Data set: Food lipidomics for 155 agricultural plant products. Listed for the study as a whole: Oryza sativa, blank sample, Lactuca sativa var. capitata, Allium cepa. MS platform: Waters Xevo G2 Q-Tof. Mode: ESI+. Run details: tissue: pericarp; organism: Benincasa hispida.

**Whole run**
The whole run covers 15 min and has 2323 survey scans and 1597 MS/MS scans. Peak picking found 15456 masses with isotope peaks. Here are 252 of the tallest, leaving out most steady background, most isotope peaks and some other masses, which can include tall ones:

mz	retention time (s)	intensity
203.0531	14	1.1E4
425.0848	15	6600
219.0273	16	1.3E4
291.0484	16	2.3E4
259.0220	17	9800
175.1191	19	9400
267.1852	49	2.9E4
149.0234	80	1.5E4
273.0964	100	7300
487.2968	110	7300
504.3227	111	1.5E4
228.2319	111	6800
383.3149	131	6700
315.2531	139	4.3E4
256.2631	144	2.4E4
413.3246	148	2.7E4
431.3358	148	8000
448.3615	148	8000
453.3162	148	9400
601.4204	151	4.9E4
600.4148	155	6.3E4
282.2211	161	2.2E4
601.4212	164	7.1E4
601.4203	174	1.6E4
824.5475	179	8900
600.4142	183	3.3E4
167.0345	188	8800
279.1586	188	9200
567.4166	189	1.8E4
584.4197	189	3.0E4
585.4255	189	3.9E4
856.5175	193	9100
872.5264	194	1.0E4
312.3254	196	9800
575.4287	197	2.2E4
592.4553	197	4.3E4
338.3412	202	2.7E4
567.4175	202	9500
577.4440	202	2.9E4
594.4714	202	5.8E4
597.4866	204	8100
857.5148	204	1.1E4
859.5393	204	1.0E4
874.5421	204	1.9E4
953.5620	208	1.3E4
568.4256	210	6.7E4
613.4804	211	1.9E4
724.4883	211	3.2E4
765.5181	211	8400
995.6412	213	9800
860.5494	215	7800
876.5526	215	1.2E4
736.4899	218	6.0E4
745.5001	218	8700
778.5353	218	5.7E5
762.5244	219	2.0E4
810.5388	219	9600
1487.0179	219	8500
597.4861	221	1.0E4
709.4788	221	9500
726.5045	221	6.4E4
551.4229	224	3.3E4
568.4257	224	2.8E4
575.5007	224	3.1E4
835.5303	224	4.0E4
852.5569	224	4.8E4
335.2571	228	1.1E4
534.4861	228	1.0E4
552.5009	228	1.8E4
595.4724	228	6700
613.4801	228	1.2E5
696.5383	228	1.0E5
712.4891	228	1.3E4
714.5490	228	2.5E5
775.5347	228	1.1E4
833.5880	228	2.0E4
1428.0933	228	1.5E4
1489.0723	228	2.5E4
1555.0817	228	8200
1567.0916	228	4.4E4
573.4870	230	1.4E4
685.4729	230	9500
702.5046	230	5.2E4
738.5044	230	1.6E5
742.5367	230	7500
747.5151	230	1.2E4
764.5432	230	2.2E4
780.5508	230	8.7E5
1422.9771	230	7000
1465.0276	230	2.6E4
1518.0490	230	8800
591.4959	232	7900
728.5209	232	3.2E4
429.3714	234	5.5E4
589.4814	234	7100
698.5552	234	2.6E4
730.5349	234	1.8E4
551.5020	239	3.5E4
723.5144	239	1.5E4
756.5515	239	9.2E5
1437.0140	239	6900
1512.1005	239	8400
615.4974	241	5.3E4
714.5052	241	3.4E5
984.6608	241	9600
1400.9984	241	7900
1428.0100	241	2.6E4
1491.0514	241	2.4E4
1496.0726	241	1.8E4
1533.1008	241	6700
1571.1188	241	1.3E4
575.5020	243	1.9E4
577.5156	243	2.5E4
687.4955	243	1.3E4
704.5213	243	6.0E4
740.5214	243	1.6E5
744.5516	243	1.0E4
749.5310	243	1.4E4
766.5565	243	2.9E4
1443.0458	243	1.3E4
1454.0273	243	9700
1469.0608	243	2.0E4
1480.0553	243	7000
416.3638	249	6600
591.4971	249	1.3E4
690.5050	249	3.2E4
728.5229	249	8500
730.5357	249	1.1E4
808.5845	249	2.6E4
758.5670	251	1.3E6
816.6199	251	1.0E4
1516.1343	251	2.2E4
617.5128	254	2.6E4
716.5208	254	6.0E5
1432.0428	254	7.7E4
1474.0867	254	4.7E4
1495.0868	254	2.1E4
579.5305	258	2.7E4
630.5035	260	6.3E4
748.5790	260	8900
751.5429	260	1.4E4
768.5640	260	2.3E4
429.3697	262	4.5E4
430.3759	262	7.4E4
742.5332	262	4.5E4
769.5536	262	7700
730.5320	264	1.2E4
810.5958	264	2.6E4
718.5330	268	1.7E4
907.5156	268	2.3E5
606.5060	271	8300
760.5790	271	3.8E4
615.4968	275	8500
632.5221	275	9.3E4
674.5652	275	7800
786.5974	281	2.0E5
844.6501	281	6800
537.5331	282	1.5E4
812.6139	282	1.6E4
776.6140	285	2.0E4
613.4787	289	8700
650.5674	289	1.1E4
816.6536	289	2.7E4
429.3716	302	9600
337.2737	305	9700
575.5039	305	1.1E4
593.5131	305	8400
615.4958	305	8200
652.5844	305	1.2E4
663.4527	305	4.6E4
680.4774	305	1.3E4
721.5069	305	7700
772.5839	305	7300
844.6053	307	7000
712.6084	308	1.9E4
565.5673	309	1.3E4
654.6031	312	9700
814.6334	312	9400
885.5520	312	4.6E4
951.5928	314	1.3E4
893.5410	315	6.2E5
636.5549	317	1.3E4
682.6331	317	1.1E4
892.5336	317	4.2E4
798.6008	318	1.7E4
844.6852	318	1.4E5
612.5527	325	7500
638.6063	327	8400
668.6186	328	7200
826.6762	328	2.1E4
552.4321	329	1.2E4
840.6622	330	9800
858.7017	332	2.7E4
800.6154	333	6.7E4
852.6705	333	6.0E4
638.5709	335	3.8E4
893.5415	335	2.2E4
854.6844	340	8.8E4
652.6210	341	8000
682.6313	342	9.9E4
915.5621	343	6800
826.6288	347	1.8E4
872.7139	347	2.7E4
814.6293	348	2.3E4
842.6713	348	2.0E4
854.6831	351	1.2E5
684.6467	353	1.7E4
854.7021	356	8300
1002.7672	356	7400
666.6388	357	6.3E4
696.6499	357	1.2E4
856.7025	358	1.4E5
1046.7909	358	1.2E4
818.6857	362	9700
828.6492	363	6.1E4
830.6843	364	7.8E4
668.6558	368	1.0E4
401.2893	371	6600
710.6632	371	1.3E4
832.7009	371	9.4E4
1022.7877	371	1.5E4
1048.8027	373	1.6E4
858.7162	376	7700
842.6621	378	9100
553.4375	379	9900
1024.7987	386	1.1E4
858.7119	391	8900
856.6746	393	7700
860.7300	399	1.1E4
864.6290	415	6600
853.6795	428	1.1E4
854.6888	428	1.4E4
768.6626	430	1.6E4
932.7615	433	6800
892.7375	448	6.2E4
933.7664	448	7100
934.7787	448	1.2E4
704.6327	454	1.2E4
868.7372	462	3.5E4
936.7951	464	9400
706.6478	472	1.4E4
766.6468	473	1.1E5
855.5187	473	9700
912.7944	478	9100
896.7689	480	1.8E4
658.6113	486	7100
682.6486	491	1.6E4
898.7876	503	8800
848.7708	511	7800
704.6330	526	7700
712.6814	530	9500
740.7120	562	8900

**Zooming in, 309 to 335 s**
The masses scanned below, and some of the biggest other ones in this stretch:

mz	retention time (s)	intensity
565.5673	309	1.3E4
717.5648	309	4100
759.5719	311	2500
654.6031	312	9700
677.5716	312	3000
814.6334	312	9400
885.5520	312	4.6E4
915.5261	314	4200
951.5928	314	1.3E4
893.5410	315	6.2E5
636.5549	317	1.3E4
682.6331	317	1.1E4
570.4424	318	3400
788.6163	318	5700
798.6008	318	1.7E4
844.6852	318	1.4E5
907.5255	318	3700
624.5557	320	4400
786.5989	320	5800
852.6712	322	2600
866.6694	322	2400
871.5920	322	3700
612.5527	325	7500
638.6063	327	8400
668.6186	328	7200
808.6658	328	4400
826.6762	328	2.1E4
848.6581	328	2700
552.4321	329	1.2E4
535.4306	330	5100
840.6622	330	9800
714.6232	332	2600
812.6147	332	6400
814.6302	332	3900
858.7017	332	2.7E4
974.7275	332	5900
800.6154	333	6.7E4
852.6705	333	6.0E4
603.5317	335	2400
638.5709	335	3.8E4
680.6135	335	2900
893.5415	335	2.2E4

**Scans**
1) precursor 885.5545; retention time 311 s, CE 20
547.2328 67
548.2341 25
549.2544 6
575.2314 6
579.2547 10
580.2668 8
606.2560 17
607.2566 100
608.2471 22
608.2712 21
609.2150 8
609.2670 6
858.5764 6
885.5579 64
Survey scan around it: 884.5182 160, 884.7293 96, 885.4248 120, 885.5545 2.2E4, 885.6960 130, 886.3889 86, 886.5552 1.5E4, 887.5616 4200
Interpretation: Ion C55H73N4O6+, likely [M+H]+ of C55H72N4O6; structure open. Class: Tetrapyrroles and derivatives.
Peaks: 885.5579 = precursor; 609.2670 = C35H37N4O6+; 608.2712 = C36H38N3O6+; 607.2566 = C35H35N4O6+; 606.2560 = C36H36N3O6+; 580.2668 = C36H38NO6+; 575.2314 = C34H31N4O5+; 549.2544 = C33H33N4O4+; 547.2328 = C33H31N4O4+

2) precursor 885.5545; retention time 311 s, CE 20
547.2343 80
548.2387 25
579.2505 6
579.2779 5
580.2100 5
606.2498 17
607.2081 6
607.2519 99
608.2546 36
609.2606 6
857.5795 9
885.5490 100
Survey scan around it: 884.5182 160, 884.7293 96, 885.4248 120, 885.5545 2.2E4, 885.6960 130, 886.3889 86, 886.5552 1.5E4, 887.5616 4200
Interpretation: Ion C55H73N4O6+, likely [M+H]+ of C55H72N4O6; structure open.
Peaks: 885.5490 = precursor; 607.2519 = C35H35N4O6+; 579.2779 = C37H39O6+; 579.2505 = C35H35N2O6+; 547.2343 = C33H31N4O4+

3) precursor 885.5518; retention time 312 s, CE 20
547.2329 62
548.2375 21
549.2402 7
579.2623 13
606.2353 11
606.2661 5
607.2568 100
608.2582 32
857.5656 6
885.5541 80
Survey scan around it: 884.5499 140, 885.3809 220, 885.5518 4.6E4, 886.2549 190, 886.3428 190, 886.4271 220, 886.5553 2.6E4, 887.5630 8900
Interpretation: Ion C55H73N4O6+, likely [M+H]+ of C55H72N4O6; structure open.
Peaks: 885.5541 = precursor; 857.5656 = C54H73N4O5+ loss of CO; 607.2568 = C35H35N4O6+; 606.2661 = C36H36N3O6+; 579.2623 = C34H35N4O5+; 547.2329 = C33H31N4O4+

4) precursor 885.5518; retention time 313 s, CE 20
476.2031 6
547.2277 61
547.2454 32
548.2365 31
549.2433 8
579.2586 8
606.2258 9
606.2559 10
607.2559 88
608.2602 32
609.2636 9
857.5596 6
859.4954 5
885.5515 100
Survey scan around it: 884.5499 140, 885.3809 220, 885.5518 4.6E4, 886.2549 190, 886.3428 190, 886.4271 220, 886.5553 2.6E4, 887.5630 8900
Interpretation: Ion C55H73N4O6+, likely [M+H]+ of C55H72N4O6; structure open. Class: Tetrapyrroles and derivatives.
Peaks: 885.5515 = precursor; 857.5596 = C54H73N4O5+ loss of CO; 607.2559 = C35H35N4O6+; 606.2559 = C36H36N3O6+; 579.2586 = C34H35N4O5+; 549.2433 = C34H33N2O5+; 547.2454 = C36H35O5+; 547.2277 = C34H31N2O5+

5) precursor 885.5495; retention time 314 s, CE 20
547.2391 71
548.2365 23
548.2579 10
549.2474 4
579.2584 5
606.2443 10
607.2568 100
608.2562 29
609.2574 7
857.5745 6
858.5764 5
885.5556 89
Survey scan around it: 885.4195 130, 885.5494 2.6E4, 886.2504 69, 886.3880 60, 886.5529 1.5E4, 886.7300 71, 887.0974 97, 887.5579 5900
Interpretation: Ion C55H73N4O6+, likely [M+H]+ of C55H72N4O6; structure open.
Peaks: 885.5556 = precursor; 607.2568 = C35H35N4O6+; 579.2584 = C34H35N4O5+; 549.2474 = C33H33N4O4+; 548.2579 = C34H34N3O4+; 547.2391 = C33H31N4O4+

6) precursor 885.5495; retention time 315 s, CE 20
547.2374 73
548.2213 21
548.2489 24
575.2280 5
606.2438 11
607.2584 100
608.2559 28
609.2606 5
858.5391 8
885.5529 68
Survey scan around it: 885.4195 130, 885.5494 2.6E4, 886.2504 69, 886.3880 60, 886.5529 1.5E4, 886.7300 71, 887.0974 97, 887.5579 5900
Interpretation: Ion C55H73N4O6+, likely [M+H]+ of C55H72N4O6; structure open.
Peaks: 885.5529 = precursor; 858.5391 = C54H72N3O6+ loss of HCN; 607.2584 = C35H35N4O6+; 575.2280 = C34H31N4O5+; 548.2213 = C33H30N3O5+; 547.2374 = C33H31N4O4+

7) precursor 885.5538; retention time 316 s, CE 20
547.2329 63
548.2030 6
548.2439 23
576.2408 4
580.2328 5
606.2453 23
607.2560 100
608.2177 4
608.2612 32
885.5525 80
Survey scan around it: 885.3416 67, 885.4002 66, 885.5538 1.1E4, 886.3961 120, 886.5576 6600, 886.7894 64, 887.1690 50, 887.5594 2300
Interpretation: Ion C55H73N4O6+, likely [M+H]+ of C55H72N4O6; structure open. Class: Tetrapyrroles and derivatives.
Peaks: 885.5525 = precursor; 607.2560 = C35H35N4O6+; 576.2408 = C36H34NO6+; 548.2439 = C35H34NO5+; 548.2030 = C34H30NO6+; 547.2329 = C33H31N4O4+

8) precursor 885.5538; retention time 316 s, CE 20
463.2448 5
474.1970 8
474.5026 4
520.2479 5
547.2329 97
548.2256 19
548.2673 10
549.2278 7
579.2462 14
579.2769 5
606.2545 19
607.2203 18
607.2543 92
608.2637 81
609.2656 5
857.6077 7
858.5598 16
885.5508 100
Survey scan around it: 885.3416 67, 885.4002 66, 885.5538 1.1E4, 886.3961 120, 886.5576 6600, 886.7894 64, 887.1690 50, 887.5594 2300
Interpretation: Ion C55H73N4O6+, likely [M+H]+ of C55H72N4O6; structure open.
Peaks: 885.5508 = precursor; 607.2543 = C35H35N4O6+; 606.2545 = C36H36N3O6+; 579.2769 = C37H39O6+; 579.2462 = C35H35N2O6+; 547.2329 = C33H31N4O4+; 474.1970 = C34H24N3+

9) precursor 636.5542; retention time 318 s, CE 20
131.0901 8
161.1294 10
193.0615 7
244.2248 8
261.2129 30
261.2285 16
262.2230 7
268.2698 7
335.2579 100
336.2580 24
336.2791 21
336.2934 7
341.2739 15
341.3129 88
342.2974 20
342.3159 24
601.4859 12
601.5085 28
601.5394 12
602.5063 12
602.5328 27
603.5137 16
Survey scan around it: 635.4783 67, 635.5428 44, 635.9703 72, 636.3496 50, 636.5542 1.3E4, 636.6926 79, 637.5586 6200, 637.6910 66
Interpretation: Best ion formula, uncertain: C39H74NO5+.

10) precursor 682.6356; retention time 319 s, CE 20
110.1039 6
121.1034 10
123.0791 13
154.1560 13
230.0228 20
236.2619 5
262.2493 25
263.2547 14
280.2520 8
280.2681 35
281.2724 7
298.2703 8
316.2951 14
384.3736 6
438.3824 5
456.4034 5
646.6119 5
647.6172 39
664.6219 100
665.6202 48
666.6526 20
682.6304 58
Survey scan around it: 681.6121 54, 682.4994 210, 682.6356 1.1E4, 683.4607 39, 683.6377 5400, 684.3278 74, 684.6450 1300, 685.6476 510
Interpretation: Ion C42H84NO5+, likely [M+H]+ of C42H83NO5; structure open.

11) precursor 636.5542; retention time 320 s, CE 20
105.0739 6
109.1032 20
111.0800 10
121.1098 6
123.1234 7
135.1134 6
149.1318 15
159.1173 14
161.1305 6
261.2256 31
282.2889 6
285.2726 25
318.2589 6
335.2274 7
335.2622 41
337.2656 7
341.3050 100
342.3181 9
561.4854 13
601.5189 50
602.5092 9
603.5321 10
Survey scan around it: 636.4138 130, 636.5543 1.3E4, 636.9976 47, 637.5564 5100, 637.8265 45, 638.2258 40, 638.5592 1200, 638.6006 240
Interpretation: The ion is C39H74NO5+.
Peaks: 602.5092 = C38H68NO4+; 601.5189 = C39H69O4+ loss of H2O + NH3; 561.4854 = C36H65O4+ loss of C3H9NO; 342.3181 = C24H40N+; 341.3050 = C21H41O3+; 159.1173 = C12H15+; 149.1318 = C11H17+; 111.0800 = C7H11O+

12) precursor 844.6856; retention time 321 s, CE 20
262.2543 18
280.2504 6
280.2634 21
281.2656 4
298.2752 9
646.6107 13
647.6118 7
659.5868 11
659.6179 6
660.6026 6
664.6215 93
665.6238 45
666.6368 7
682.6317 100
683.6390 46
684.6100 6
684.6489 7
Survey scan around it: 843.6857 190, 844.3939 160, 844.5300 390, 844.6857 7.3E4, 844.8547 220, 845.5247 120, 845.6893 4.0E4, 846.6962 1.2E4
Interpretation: Ion C48H94NO10+, likely [M+H]+ of C48H93NO10; structure open.
Peaks: 684.6489 = C42H86NO5+; 684.6100 = C41H82NO6+; 683.6390 = C46H83O3+; 682.6317 = C42H84NO5+; 666.6368 = C42H84NO4+; 664.6215 = C42H82NO4+; 659.6179 = C40H83O6+; 659.5868 = C39H79O7+; 647.6118 = C46H79O+; 646.6107 = C42H80NO3+; 298.2752 = C18H36NO2+; 280.2634 = C18H34NO+; 262.2543 = C18H32N+

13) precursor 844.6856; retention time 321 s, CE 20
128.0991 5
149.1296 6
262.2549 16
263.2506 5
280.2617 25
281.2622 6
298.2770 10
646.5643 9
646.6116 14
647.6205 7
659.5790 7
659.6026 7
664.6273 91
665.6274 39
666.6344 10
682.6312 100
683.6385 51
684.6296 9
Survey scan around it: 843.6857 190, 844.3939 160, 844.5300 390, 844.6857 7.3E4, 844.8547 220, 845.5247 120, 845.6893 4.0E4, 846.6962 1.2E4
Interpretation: Ion C48H94NO10+, likely [M+H]+ of C48H93NO10; structure open. Class: Sphingolipids.
Peaks: 684.6296 = C45H82NO3+; 683.6385 = C46H83O3+; 682.6312 = C42H84NO5+; 665.6274 = C46H81O2+; 664.6273 = C42H82NO4+; 659.5790 = C39H79O7+; 646.6116 = C42H80NO3+; 646.5643 = C37H76NO7+; 298.2770 = C18H36NO2+; 280.2617 = C18H34NO+; 262.2549 = C18H32N+

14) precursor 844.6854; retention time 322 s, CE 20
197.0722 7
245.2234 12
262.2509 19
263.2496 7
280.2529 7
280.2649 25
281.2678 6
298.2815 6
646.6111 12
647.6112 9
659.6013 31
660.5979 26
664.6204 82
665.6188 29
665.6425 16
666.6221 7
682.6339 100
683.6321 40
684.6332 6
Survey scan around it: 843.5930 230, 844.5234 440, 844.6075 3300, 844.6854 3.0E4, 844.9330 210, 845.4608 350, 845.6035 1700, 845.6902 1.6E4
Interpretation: Ion C48H94NO10+, likely [M+H]+ of C48H93NO10; structure open. Class: Sphingolipids.
Peaks: 683.6321 = C46H83O3+; 682.6339 = C42H84NO5+; 665.6425 = C43H85O4+; 665.6188 = C46H81O2+; 664.6204 = C42H82NO4+; 647.6112 = C46H79O+; 646.6111 = C42H80NO3+; 280.2649 = C18H34NO+; 262.2509 = C18H32N+

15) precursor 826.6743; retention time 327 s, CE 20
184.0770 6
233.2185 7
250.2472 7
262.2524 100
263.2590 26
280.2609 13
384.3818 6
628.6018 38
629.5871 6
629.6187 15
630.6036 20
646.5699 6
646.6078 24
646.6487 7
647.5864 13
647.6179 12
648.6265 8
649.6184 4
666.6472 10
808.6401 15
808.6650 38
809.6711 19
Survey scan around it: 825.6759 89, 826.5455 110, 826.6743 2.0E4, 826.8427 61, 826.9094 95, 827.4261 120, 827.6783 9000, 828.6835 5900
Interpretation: A weak lead: HexCer 42:2;O3, C48H91NO9, [M+H]+.
Peaks: 808.6650 = C48H90NO8+ loss of H2O; 666.6472 = C46H84NO+; 649.6184 = C42H81O4+; 648.6265 = C42H82NO3+; 647.6179 = C46H79O+; 647.5864 = C38H79O7+; 646.6487 = C43H84NO2+; 646.6078 = C42H80NO3+; 629.6187 = C43H81O2+; 629.5871 = C42H77O3+; 628.6018 = C42H78NO2+; 384.3818 = C24H50NO2+; 280.2609 = C18H34NO+; 262.2524 = C18H32N+; 184.0770 = C12H10NO+

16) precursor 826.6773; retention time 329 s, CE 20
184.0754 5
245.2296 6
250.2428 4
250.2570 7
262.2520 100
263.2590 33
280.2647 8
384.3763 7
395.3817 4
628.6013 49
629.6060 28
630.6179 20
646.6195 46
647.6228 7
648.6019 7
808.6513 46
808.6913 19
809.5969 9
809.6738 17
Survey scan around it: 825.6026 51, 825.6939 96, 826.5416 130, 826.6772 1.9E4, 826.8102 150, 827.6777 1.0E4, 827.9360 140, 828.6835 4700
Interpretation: Ion C48H92NO9+, likely [M+H]+ of C48H91NO9; structure open.
Peaks: 648.6019 = C45H78NO+; 646.6195 = C42H80NO3+; 630.6179 = C42H80NO2+; 628.6013 = C42H78NO2+; 280.2647 = C18H34NO+; 262.2520 = C18H32N+; 184.0754 = C12H10NO+

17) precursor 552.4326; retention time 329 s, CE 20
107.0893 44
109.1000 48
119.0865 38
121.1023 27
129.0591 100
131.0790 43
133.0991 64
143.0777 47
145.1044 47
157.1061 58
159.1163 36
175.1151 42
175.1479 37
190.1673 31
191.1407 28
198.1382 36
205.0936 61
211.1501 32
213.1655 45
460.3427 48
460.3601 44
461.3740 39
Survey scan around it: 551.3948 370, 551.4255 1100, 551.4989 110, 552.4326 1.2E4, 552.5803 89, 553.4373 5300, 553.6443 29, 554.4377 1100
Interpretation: Neutral losses: C3H9NO2 to 461.3740. Small ions: 121.1023 C9H13+. No confident formula. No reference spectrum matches.

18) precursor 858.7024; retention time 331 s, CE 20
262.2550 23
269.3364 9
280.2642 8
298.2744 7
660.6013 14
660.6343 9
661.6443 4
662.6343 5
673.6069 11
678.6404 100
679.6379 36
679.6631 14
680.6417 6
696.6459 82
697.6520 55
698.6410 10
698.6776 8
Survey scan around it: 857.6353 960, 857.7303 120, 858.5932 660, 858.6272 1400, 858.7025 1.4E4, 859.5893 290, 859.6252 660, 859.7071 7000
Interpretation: Ion C49H96NO10+, likely [M+H]+ of C49H95NO10; structure open. Class: Sphingolipids.
Peaks: 698.6776 = C47H88NO2+; 698.6410 = C46H84NO3+; 697.6520 = C47H85O3+; 696.6459 = C43H86NO5+; 679.6631 = C44H87O4+; 679.6379 = C47H83O2+; 678.6404 = C43H84NO4+; 661.6443 = C44H85O3+; 660.6343 = C43H82NO3+; 298.2744 = C18H36NO2+; 280.2642 = C18H34NO+; 262.2550 = C18H32N+

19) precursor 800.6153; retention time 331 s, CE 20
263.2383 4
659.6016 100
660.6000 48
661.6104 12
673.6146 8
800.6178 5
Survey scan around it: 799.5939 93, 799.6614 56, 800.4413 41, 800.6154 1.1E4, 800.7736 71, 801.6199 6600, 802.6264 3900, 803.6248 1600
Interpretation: [M+H]+ of PE 40:2, C45H86NO8P (rule-based lipid annotation). Sum composition; the individual chains are not resolved.
Peaks: 800.6178 = precursor; 673.6146 = C44H81O4+; 659.6016 = C43H79O4+; 263.2383 = C18H31O+

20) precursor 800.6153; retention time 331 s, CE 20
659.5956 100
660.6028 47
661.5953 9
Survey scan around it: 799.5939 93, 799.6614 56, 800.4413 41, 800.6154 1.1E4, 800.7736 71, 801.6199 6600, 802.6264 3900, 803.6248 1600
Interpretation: Fragments are those of a phosphatidylethanolamine. Mass fits PE 40:2, C45H86NO8P, as [M+H]+.
Peaks: 660.6028 = C39H83NO4P+; 659.5956 = C43H79O4+

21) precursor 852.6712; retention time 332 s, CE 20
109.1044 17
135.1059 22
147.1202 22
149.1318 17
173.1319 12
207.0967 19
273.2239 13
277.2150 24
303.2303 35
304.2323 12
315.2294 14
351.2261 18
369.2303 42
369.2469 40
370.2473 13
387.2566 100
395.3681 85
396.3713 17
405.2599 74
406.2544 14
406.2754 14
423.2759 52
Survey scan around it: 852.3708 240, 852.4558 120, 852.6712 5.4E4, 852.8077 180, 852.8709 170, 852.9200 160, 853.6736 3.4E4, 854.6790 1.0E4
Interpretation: Best ion formula, uncertain: C53H90NO7+.
Peaks: 423.2759 = C24H39O6+; 395.3681 = C29H47+; 315.2294 = C21H31O2+; 303.2303 = C20H31O2+; 277.2150 = C18H29O2+; 273.2239 = C19H29O+; 173.1319 = C13H17+; 149.1318 = C11H17+

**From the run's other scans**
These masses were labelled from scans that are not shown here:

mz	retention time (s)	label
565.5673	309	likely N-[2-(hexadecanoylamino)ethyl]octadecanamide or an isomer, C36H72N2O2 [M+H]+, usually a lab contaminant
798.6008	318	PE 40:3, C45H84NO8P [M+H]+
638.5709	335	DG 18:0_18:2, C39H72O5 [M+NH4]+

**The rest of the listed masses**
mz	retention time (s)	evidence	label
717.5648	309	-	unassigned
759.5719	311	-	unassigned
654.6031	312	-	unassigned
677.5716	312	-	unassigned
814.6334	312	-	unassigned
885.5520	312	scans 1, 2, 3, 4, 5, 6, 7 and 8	probably C55H72N4O6 [M+H]+
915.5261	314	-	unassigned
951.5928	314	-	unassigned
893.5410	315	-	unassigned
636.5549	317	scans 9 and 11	tentatively C39H74NO5+
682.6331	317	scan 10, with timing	C42H84NO5+, probably an in-source fragment of the molecule that gives 844.6852 (C48H93NO10)
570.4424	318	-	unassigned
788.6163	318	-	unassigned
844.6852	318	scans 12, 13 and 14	probably C48H93NO10 [M+H]+
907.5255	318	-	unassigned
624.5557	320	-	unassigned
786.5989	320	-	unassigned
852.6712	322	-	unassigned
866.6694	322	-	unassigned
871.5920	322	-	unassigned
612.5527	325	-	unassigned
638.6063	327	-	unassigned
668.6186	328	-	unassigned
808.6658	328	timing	probably [M+H-H2O]+ of the molecule that gives 826.6762 (tentatively HexCer 42:2;O3)
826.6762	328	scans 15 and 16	tentatively HexCer 42:2;O3, C48H91NO9 [M+H]+
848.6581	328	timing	probably [M+Na]+ of the molecule that gives 826.6762 (tentatively HexCer 42:2;O3)
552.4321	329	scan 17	unassigned
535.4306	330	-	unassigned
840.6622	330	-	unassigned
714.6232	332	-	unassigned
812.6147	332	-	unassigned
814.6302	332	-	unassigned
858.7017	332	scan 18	probably C49H95NO10 [M+H]+
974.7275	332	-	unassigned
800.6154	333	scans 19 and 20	PE 40:2, C45H86NO8P [M+H]+
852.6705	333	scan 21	tentatively C53H90NO7+
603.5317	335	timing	probably [M+H-H2O]+ of the molecule that gives 638.5709 (DG 18:0_18:2)
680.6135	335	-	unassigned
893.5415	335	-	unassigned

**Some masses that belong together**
- At 318 s, 2 masses probably come from one molecule, C48H93NO10: 844.6852 [M+H]+ and 682.6331 fragment.
- At 328 s, 3 masses probably come from one molecule, tentatively HexCer 42:2;O3 (C48H91NO9): 826.6762 [M+H]+, 848.6581 [M+Na]+ and 808.6658 [M+H-H2O]+.
- At 335 s, 2 masses probably come from one molecule, DG 18:0_18:2 (C39H72O5): 638.5709 [M+NH4]+ and 603.5317 [M+H-H2O]+.